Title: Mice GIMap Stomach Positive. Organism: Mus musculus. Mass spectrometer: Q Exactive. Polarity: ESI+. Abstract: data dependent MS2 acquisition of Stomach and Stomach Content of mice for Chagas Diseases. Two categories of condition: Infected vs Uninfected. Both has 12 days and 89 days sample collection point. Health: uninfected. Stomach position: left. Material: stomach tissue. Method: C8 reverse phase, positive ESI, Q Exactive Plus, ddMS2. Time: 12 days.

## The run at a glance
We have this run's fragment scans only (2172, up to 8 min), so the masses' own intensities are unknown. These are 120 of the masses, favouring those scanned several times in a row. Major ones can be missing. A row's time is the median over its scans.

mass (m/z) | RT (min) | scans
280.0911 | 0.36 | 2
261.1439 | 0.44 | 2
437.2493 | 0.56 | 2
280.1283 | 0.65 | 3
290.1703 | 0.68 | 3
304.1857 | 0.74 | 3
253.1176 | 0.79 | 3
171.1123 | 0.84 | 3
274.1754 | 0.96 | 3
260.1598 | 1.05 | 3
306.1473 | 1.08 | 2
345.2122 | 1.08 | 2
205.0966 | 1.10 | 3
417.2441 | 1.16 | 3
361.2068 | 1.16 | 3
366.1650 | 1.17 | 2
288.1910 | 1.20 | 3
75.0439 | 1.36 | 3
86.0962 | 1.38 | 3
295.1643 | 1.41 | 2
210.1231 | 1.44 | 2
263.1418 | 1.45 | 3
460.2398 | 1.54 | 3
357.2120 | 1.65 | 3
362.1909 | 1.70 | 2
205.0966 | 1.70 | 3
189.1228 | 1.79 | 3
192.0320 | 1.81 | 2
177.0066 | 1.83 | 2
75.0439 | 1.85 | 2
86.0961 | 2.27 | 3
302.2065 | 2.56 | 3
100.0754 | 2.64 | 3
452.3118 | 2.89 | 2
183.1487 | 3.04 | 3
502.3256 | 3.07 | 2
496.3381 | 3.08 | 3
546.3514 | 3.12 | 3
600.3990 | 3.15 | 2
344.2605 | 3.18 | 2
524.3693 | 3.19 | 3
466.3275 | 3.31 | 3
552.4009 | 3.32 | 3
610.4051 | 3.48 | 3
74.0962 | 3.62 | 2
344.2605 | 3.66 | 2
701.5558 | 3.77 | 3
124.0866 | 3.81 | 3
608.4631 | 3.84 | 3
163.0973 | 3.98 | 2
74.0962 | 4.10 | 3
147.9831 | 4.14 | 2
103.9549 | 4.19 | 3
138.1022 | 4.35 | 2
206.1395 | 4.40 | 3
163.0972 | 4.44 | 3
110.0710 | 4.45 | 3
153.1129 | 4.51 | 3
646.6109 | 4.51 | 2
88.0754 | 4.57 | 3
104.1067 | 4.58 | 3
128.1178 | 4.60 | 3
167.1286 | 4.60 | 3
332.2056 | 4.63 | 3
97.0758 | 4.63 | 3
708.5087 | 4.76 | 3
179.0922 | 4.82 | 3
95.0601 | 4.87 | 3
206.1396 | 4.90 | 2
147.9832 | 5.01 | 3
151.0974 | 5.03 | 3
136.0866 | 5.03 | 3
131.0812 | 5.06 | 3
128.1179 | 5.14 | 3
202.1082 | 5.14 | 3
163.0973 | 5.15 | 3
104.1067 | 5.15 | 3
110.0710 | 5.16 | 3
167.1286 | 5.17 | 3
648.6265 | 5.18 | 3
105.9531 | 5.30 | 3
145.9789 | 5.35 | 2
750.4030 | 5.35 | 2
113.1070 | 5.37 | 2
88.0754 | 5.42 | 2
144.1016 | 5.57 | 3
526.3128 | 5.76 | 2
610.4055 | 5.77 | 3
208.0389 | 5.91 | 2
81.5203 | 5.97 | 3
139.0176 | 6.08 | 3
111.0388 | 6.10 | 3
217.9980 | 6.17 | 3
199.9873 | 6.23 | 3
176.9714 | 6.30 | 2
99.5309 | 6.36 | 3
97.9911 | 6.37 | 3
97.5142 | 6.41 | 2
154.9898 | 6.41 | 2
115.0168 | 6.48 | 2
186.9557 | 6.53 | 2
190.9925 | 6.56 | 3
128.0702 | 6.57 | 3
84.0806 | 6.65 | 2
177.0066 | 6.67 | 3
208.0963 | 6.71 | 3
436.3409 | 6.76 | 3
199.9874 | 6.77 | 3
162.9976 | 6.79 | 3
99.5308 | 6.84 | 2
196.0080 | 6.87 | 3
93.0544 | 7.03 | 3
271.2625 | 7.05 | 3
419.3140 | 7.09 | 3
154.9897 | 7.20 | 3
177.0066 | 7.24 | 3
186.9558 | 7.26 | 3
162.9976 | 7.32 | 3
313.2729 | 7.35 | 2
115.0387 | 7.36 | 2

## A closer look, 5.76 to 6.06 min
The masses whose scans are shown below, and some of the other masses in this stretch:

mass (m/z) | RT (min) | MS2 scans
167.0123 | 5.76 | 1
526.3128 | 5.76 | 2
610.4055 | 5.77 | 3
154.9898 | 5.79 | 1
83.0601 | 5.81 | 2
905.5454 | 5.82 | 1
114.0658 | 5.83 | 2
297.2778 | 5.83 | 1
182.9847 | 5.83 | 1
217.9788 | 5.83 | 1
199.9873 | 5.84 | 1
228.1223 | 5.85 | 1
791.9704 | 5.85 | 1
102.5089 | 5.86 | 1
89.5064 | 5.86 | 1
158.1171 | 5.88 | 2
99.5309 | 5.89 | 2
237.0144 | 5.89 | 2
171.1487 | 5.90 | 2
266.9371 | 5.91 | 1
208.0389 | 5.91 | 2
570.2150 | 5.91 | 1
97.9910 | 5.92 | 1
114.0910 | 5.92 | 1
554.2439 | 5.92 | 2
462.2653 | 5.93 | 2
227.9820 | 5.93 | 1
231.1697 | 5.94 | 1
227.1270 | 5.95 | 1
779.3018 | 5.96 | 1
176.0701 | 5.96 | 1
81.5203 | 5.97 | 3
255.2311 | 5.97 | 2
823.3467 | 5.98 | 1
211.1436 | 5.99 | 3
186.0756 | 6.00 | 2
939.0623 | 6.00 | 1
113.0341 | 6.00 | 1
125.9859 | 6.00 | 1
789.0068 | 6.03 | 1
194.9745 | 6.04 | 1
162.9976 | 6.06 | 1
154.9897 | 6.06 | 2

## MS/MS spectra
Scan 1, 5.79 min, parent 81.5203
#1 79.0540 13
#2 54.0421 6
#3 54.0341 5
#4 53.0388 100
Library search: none. No formula scored well.

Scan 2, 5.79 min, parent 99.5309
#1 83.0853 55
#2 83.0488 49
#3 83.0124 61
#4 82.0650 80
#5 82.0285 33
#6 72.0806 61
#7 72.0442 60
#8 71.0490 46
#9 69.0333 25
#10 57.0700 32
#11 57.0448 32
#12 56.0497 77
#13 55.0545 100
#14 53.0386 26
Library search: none. No formula scored well.

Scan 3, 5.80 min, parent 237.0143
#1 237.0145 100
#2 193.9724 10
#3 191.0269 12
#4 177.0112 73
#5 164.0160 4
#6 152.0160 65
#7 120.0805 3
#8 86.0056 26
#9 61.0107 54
Tentatively 2-(4,5-dihydro-1,3-thiazol-2-yl)-1,3-benzothiazol-6-ol, Oc1ccc2nc(C3=NCCS3)sc2c1 (C10H8N2OS2, [M+H]+).
Chance of each structure for C10H8N2OS2 [M+H]+:
- 2-(4,5-dihydro-1,3-thiazol-2-yl)-1,3-benzothiazol-6-ol, Oc1ccc2nc(C3=NCCS3)sc2c1, p=51%
- 2-(4,5-dihydro-1,3-thiazol-2-yl)-1,2-benzothiazol-3-one, O=c1c2ccccc2sn1C1=NCCS1, p=4%
- 2-(4,5-dihydro-1,3-thiazol-2-yl)-1,3-benzothiazol-4-ol, Oc1cccc2sc(C3=NCCS3)nc12, p=4%
- other, p=41%
Annotated peaks:
- 61.0107 C2H5S+
- 86.0056 C3H4NS+
- 152.0160 C7H6NOS+ (loss of C3H3NS)
- 164.0160 C8H6NOS+ (loss of C2H3NS)
- 177.0112 C8H5N2OS+ (loss of C2H4S)
- 191.0269 C9H7N2OS+ (loss of CH2S)
- 237.0145 C10H9N2OS2+ precursor

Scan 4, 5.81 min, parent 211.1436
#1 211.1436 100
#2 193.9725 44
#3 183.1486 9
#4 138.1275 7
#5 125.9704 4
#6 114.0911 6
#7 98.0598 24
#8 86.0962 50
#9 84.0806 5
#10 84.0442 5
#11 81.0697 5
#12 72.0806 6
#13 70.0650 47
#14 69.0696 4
Likely Cyclo(proline-leucine), CC(C)CC1NC(=O)C2CCCN2C1=O or a close isomer (C11H18N2O2, [M+H]+).
Chance of each structure for C11H18N2O2 [M+H]+:
- Cyclo(proline-leucine), CC(C)CC1NC(=O)C2CCCN2C1=O, p=48%
- other, p=52%
Annotated peaks:
- 69.0696 C5H9+
- 70.0650 C4H8N+
- 72.0806 C4H10N+
- 81.0697 C6H9+
- 84.0442 C4H6NO+
- 84.0806 C5H10N+
- 86.0962 C5H12N+
- 98.0598 C5H8NO+
- 114.0911 C6H12NO+ (loss of C5H7NO)
- 138.1275 C9H16N+ (loss of C2H3NO2)
- 183.1486 C10H19N2O+ (loss of CO)
- 211.1436 C11H19N2O2+ precursor

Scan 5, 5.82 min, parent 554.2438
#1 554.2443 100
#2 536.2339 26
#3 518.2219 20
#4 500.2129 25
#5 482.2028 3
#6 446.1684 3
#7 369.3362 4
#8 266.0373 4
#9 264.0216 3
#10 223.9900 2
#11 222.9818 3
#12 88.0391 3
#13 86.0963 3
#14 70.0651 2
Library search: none. No formula scored well. Neutral losses: H2O to 536.2339, 2 H2O to 518.2219, 3 H2O to 500.2129. Small ions: 88.0391 C3H6NO2+, 86.0963 C5H12N+, 70.0651 C4H8N+.

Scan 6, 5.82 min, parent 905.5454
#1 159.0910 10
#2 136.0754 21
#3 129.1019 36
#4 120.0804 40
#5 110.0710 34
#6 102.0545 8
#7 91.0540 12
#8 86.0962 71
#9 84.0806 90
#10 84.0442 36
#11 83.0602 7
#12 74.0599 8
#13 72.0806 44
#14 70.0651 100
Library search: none. No formula scored well. Small ions: 159.0910 C10H11N2+, 136.0754 C8H10NO+, 129.1019 C6H13N2O+, 120.0804 C8H10N+, 110.0710 C5H8N3+, 102.0545 C4H8NO2+, 91.0540 C7H7+, 86.0962 C5H12N+, 84.0806 C5H10N+, 84.0442 C4H6NO+, 83.0602 C4H7N2+, 74.0599 C3H8NO+, 72.0806 C4H10N+, 70.0651 C4H8N+. Often a marker: 136.0754 (tyrosine immonium), 120.0804 (phenylalanine immonium), 110.0710 (histidine immonium); isomers are possible.

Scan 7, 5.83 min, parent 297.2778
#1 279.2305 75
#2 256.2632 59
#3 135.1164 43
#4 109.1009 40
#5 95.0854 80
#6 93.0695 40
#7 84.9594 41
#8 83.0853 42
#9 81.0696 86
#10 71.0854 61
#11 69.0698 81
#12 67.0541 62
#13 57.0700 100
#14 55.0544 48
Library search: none. No formula scored well. Small ions: 109.1009 C8H13+, 95.0854 C7H11+, 93.0695 C7H9+, 83.0853 C6H11+, 81.0696 C6H9+, 71.0854 C5H11+, 69.0698 C5H9+, 67.0541 C5H7+, 57.0700 C4H9+, 55.0544 C4H7+.

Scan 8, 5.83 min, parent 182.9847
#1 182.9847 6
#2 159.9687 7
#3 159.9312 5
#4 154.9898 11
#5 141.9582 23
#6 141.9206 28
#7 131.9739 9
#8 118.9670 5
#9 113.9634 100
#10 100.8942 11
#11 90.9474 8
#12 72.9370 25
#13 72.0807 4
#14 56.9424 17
Likely inorganic or metal-containing ion.

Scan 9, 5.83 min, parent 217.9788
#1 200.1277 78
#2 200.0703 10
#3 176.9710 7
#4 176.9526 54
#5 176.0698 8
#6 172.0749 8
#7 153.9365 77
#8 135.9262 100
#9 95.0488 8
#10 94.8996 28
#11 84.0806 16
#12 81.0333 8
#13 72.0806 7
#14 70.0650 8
Likely inorganic or metal-containing ion. A better scan would help confirm this.

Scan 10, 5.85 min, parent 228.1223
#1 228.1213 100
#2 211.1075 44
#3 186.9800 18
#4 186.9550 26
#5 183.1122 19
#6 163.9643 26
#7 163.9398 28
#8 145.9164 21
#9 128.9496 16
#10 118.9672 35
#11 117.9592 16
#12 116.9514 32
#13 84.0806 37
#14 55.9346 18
Ion formula probably C11H18NO4+. This ion alone may not settle the call. Much of the strong signal is not assigned to this ion.

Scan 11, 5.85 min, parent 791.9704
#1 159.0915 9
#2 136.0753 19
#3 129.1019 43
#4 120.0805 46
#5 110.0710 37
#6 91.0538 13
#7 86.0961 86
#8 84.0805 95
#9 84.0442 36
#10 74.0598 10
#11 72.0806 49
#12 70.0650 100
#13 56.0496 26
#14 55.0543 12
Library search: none. No formula scored well. Small ions: 159.0915 C10H11N2+, 136.0753 C8H10NO+, 129.1019 C6H13N2O+, 120.0805 C8H10N+, 110.0710 C5H8N3+, 91.0538 C7H7+, 86.0961 C5H12N+, 84.0805 C5H10N+, 84.0442 C4H6NO+, 74.0598 C3H8NO+, 72.0806 C4H10N+, 70.0650 C4H8N+, 56.0496 C3H6N+, 55.0543 C4H7+. Often a marker: 136.0753 (tyrosine immonium), 120.0805 (phenylalanine immonium), 110.0710 (histidine immonium); isomers are possible.

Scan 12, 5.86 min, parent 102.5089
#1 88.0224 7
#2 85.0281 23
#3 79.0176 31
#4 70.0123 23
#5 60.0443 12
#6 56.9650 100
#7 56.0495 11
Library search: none. No formula scored well.

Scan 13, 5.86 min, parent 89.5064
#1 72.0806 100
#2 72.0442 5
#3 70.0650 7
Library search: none. No formula scored well.

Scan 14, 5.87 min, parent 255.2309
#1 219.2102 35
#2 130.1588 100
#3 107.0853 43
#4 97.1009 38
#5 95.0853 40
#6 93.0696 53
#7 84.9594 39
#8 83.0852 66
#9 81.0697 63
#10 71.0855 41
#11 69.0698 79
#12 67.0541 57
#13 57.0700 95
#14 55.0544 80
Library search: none. No formula scored well. Neutral losses: 2 H2O to 219.2102. Small ions: 97.1009 C7H13+, 95.0853 C7H11+, 83.0852 C6H11+, 81.0697 C6H9+, 71.0855 C5H11+, 69.0698 C5H9+, 67.0541 C5H7+, 57.0700 C4H9+, 55.0544 C4H7+.

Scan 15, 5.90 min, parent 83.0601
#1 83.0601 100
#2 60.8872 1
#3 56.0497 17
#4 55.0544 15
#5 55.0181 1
Ion C4H7N2+, likely [M+H]+ of C4H6N2; structure open. A better scan would help confirm this.
Chance of each structure for C4H6N2 [M+H]+:
- Fomepizole, Cc1cn[nH]c1, p=24%
- 2-Methylimidazole, Cc1ncc[nH]1, p=5%
- 1-diazo-2-methylcyclopropane, CC1CC1=[N+]=[N-], p=3%
- other, p=68%
Annotated peaks:
- 56.0497 C3H6N+ (loss of HCN)
- 83.0601 C4H7N2+ precursor

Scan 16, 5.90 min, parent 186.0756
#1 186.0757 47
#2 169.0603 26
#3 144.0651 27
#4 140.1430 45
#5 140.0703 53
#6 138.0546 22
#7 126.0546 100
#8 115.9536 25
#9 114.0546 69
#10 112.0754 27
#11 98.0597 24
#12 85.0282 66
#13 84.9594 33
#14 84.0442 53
Ion formula C8H12NO4+; adduct and structure open.
Annotated peaks:
- 84.0442 C4H6NO+
- 85.0282 C4H5O2+
- 98.0597 C5H8NO+ (loss of C3H4O3)
- 112.0754 C6H10NO+ (loss of C2H2O3)
- 114.0546 C5H8NO2+ (loss of C3H4O2)
- 126.0546 C6H8NO2+ (loss of C2H4O2)
- 138.0546 C7H8NO2+ (loss of CH4O2)
- 140.0703 C7H10NO2+ (loss of CH2O2)
- 144.0651 C6H10NO3+ (loss of C2H2O)
- 186.0757 C8H12NO4+ precursor

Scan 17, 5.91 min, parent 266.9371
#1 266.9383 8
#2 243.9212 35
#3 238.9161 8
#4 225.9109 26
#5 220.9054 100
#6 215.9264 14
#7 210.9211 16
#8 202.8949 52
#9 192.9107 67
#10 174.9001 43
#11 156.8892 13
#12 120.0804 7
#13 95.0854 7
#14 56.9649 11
Likely inorganic or metal-containing ion.

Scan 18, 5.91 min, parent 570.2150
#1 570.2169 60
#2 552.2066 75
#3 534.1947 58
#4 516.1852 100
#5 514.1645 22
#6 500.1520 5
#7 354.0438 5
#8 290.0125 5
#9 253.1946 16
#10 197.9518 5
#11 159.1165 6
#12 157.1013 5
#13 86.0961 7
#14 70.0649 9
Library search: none. No formula scored well. Neutral losses: 2 H2O to 534.1947. Small ions: 159.1165 C12H15+, 157.1013 C12H13+, 86.0961 C5H12N+, 70.0649 C4H8N+.

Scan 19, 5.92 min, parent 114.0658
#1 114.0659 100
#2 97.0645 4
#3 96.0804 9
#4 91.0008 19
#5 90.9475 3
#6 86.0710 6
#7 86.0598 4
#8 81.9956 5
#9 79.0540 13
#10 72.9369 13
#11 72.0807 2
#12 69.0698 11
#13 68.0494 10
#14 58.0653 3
Ion formula C4H8N3O+; adduct and structure open. A better scan would help confirm this.

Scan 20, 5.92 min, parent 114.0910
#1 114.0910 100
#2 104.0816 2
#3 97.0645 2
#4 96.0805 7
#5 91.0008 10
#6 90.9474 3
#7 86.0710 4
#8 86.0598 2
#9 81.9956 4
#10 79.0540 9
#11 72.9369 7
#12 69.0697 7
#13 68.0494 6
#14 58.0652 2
Ion C6H12NO+, likely [M+H]+ of C6H11NO; structure open.
Chance of each structure:
- Caprolactam, OC1=NCCCCC1 as [M+H]+, p=33%
- Aminocaproic acid, NCCCCCC(=O)O as [M+H-H2O]+, p=4%
- other, p=63%
Annotated peaks:
- 58.0652 C3H8N+ (loss of C3H4O)
- 68.0494 C4H6N+ (loss of C2H6O)
- 69.0697 C5H9+ (loss of CH3NO)
- 79.0540 C6H7+ (loss of H2O + NH3)
- 86.0598 C4H8NO+ (loss of C2H4)
- 96.0805 C6H10N+ (loss of H2O)
- 97.0645 C6H9O+ (loss of NH3)
- 114.0910 C6H12NO+ precursor

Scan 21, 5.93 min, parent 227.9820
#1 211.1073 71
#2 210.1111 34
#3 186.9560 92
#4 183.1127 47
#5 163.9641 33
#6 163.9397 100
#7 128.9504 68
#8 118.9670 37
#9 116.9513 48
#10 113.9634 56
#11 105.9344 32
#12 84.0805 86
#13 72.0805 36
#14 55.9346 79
Likely inorganic or metal-containing ion.

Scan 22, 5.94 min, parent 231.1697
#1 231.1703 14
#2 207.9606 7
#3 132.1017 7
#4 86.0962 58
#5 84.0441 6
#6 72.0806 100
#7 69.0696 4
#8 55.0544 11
Ion C11H23N2O3+, likely [M+H]+ of C11H22N2O3; structure open.
Annotated peaks:
- 55.0544 C4H7+
- 69.0696 C5H9+
- 72.0806 C4H10N+
- 84.0441 C4H6NO+
- 86.0962 C5H12N+
- 132.1017 C6H14NO2+ (loss of C5H9NO)
- 231.1703 C11H23N2O3+ precursor

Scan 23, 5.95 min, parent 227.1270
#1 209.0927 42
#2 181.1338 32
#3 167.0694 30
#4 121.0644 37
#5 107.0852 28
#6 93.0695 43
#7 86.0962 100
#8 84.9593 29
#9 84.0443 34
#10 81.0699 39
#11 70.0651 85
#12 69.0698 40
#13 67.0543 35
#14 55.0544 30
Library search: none. No formula scored well. Neutral losses: C6H10O4 to 81.0699. Small ions: 121.0644 C8H9O+, 107.0852 C8H11+, 93.0695 C7H9+, 86.0962 C5H12N+, 81.0699 C6H9+, 70.0651 C4H8N+, 69.0698 C5H9+, 67.0543 C5H7+, 55.0544 C4H7+. Often a marker: 86.0962 (leucine or isoleucine immonium), 70.0651 (proline immonium); isomers are possible.

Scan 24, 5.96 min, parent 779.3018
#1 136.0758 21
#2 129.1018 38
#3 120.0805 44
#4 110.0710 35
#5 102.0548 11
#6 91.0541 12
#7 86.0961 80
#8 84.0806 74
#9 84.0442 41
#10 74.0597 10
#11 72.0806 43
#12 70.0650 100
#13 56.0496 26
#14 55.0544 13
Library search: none. No formula scored well. Small ions: 136.0758 C8H10NO+, 129.1018 C6H13N2O+, 120.0805 C8H10N+, 110.0710 C5H8N3+, 102.0548 C4H8NO2+, 91.0541 C7H7+, 86.0961 C5H12N+, 84.0806 C5H10N+, 84.0442 C4H6NO+, 74.0597 C3H8NO+, 72.0806 C4H10N+, 70.0650 C4H8N+, 56.0496 C3H6N+, 55.0544 C4H7+. Often a marker: 136.0758 (tyrosine immonium), 120.0805 (phenylalanine immonium), 110.0710 (histidine immonium); isomers are possible.

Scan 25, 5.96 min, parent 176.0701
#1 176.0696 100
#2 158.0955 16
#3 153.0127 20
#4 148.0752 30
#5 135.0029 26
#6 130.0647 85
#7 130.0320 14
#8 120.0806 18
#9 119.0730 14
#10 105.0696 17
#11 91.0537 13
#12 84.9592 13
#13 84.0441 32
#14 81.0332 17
Ion C10H10NO2+, likely [M+H]+ of C10H9NO2; structure open.
Annotated peaks:
- 81.0332 C5H5O+ (loss of C5H5NO)
- 84.0441 C4H6NO+ (loss of C6H4O)
- 91.0537 C7H7+ (loss of C3H3NO2)
- 105.0696 C8H9+ (loss of C2HNO2)
- 119.0730 C8H9N+•
- 120.0806 C8H10N+ (loss of C2O2)
- 130.0647 C9H8N+ (loss of CH2O2)
- 148.0752 C9H10NO+ (loss of CO)
- 176.0696 C10H10NO2+ precursor

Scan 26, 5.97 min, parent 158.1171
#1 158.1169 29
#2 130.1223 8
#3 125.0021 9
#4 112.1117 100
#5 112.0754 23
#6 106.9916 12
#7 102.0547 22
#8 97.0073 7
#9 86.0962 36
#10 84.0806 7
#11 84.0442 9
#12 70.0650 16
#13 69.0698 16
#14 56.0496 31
Ion C8H16NO2+, likely [M+H]+ of C8H15NO2; structure open.
Chance of each structure for C8H15NO2 [M+H]+:
- 2-(ethenylamino)-4-methylpentanoic acid, C=CNC(CC(C)C)C(=O)O, p=13%
- 2-methyl-4-(2-methylpropyl)-1,3-oxazolidin-5-one, CC(C)CC1NC(C)OC1=O, p=4%
- other, p=83%
Annotated peaks:
- 56.0496 C3H6N+
- 69.0698 C5H9+ (loss of C3H7NO2)
- 70.0650 C4H8N+ (loss of C4H8O2)
- 84.0442 C4H6NO+ (loss of C4H10O)
- 84.0806 C5H10N+ (loss of C3H6O2)
- 86.0962 C5H12N+ (loss of C3H4O2)
- 102.0547 C4H8NO2+ (loss of C4H8)
- 112.0754 C6H10NO+ (loss of C2H6O)
- 112.1117 C7H14N+ (loss of CH2O2)
- 130.1223 C7H16NO+ (loss of CO)
- 158.1169 C8H16NO2+ precursor

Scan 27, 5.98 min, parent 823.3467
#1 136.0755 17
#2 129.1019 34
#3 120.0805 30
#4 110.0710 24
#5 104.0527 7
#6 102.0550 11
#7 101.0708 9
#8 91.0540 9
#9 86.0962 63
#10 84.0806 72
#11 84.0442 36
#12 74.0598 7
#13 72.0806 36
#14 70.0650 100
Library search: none. No formula scored well. Small ions: 136.0755 C8H10NO+, 129.1019 C6H13N2O+, 120.0805 C8H10N+, 110.0710 C5H8N3+, 102.0550 C4H8NO2+, 101.0708 C4H9N2O+, 91.0540 C7H7+, 86.0962 C5H12N+, 84.0806 C5H10N+, 84.0442 C4H6NO+, 74.0598 C3H8NO+, 72.0806 C4H10N+, 70.0650 C4H8N+. Often a marker: 136.0755 (tyrosine immonium), 120.0805 (phenylalanine immonium), 110.0710 (histidine immonium); isomers are possible.

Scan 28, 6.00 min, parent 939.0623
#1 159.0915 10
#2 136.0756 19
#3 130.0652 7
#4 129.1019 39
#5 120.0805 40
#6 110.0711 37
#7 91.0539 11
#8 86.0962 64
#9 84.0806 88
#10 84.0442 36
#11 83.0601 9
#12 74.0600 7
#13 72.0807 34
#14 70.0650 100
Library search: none. No formula scored well. Small ions: 159.0915 C10H11N2+, 136.0756 C8H10NO+, 130.0652 C9H8N+, 129.1019 C6H13N2O+, 120.0805 C8H10N+, 110.0711 C5H8N3+, 91.0539 C7H7+, 86.0962 C5H12N+, 84.0806 C5H10N+, 84.0442 C4H6NO+, 83.0601 C4H7N2+, 74.0600 C3H8NO+, 72.0807 C4H10N+, 70.0650 C4H8N+. Often a marker: 136.0756 (tyrosine immonium), 120.0805 (phenylalanine immonium), 110.0711 (histidine immonium); isomers are possible.

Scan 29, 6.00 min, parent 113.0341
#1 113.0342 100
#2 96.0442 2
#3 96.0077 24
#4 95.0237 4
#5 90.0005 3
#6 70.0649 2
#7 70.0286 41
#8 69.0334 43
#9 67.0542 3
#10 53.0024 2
Ion formula C4H5N2O2+; adduct and structure open.
Annotated peaks:
- 53.0024 C3HO+ (loss of CH4N2O)
- 70.0286 C3H4NO+ (loss of HNCO)
- 95.0237 C4H3N2O+ (loss of H2O)
- 96.0077 C4H2NO2+ (loss of NH3)
- 113.0342 C4H5N2O2+ precursor

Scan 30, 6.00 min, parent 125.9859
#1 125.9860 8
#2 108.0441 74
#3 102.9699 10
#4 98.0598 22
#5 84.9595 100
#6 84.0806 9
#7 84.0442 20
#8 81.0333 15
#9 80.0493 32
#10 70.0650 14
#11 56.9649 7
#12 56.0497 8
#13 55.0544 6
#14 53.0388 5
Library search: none. No formula scored well.

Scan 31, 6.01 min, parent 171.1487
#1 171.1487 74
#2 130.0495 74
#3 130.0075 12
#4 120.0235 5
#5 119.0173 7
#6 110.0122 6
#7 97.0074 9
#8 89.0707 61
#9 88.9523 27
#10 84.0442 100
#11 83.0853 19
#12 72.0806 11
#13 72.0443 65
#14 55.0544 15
Tentatively 3-Cyclohexyl-1,1-dimethylurea, CN(C)C(=O)NC1CCCCC1 or a related isomer (C9H18N2O, [M+H]+).
Chance of each structure for C9H18N2O [M+H]+:
- 3-Cyclohexyl-1,1-dimethylurea, CN(C)C(=O)NC1CCCCC1, p=39%
- other, p=61%
Annotated peaks:
- 55.0544 C4H7+
- 72.0443 C3H6NO+ (loss of C6H13N)
- 72.0806 C4H10N+ (loss of C5H9NO)
- 83.0853 C6H11+ (loss of C3H8N2O)
- 84.0442 C4H6NO+ (loss of C5H13N)
- 89.0707 C3H9N2O+ (loss of C6H10)
- 171.1487 C9H19N2O+ precursor

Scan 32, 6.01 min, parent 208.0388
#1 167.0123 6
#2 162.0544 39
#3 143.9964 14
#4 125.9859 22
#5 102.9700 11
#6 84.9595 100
Reads as calcium adduct ion (CaC7H10N3O2+).

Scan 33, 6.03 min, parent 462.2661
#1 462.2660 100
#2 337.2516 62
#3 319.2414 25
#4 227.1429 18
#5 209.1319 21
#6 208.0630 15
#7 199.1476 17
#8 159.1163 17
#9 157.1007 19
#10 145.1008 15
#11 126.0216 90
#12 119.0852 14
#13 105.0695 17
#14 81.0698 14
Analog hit: Taurocholic acid | CC(CCC(=O)NCCS(=O)(=O)O)C1CCC2C3C(O)CC4CC(O)CCC4(C)C3CC(O)C12C | [M+H-2H2O]+ | delta -18.0106 | -H2O. Ion formula C26H40NO4S+. The formula is firmer than the structure.
Annotated peaks:
- 81.0698 C6H9+
- 105.0695 C8H9+
- 119.0852 C9H11+
- 126.0216 C2H8NO3S+
- 145.1008 C11H13+
- 157.1007 C12H13+
- 159.1163 C12H15+
- 199.1476 C15H19+
- 208.0630 C7H14NO4S+
- 209.1319 C16H17+
- 319.2414 C24H31+
- 337.2516 C24H33O+
- 462.2660 C26H40NO4S+ precursor

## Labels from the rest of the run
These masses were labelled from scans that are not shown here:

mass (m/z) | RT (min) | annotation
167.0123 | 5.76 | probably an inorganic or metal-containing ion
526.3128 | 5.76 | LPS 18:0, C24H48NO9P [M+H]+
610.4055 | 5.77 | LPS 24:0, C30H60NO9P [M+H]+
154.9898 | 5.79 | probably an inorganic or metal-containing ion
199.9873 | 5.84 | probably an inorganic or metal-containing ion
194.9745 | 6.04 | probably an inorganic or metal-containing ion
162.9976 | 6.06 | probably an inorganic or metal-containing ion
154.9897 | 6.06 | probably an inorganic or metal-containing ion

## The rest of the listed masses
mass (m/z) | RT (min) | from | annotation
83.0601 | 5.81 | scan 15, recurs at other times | probably C4H6N2 [M+H]+ (perhaps background, or a peak's tail)
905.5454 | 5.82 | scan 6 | no label
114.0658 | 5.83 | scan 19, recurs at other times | probably C4H8N3O+ (perhaps background, or a peak's tail)
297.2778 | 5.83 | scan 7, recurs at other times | no label (perhaps background, or a peak's tail)
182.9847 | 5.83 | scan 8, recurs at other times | probably an inorganic or metal-containing ion (perhaps background, or a peak's tail)
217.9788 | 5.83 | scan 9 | probably an inorganic or metal-containing ion
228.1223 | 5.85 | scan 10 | tentatively C11H18NO4+ (the spectrum may be mixed)
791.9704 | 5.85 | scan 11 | no label
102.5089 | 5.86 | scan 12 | no label
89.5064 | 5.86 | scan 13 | no label
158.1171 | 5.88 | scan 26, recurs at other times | probably C8H15NO2 [M+H]+ (perhaps background, or a peak's tail)
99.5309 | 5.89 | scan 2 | no label
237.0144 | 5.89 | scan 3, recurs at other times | tentatively 2-(4,5-dihydro-1,3-thiazol-2-yl)-1,3-benzothiazol-6-ol, C10H8N2OS2 [M+H]+ (perhaps background, or a peak's tail)
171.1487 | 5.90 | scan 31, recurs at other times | tentatively 3-Cyclohexyl-1,1-dimethylurea or an isomer, C9H18N2O [M+H]+ (perhaps background, or a peak's tail)
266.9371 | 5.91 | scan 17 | probably an inorganic or metal-containing ion
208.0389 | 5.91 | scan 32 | probably a calcium adduct ion
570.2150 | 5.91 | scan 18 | no label
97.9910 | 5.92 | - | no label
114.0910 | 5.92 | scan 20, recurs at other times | probably C6H11NO [M+H]+ (perhaps background, or a peak's tail)
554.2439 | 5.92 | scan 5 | no label
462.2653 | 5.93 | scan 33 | C26H40NO4S+
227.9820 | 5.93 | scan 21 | probably an inorganic or metal-containing ion
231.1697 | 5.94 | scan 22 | probably C11H22N2O3 [M+H]+
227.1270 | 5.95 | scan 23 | no label
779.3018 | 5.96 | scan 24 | no label
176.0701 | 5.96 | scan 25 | probably C10H9NO2 [M+H]+
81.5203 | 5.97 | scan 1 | no label
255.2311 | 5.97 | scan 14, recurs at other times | no label (perhaps background, or a peak's tail)
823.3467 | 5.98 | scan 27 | no label
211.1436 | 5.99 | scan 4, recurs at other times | likely Cyclo(proline-leucine) or an isomer, C11H18N2O2 [M+H]+ (perhaps background, or a peak's tail)
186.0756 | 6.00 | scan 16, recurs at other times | C8H12NO4+ (perhaps background, or a peak's tail)
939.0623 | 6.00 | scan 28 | no label
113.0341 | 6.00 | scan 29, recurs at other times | C4H5N2O2+ (perhaps background, or a peak's tail)
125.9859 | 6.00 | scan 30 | no label
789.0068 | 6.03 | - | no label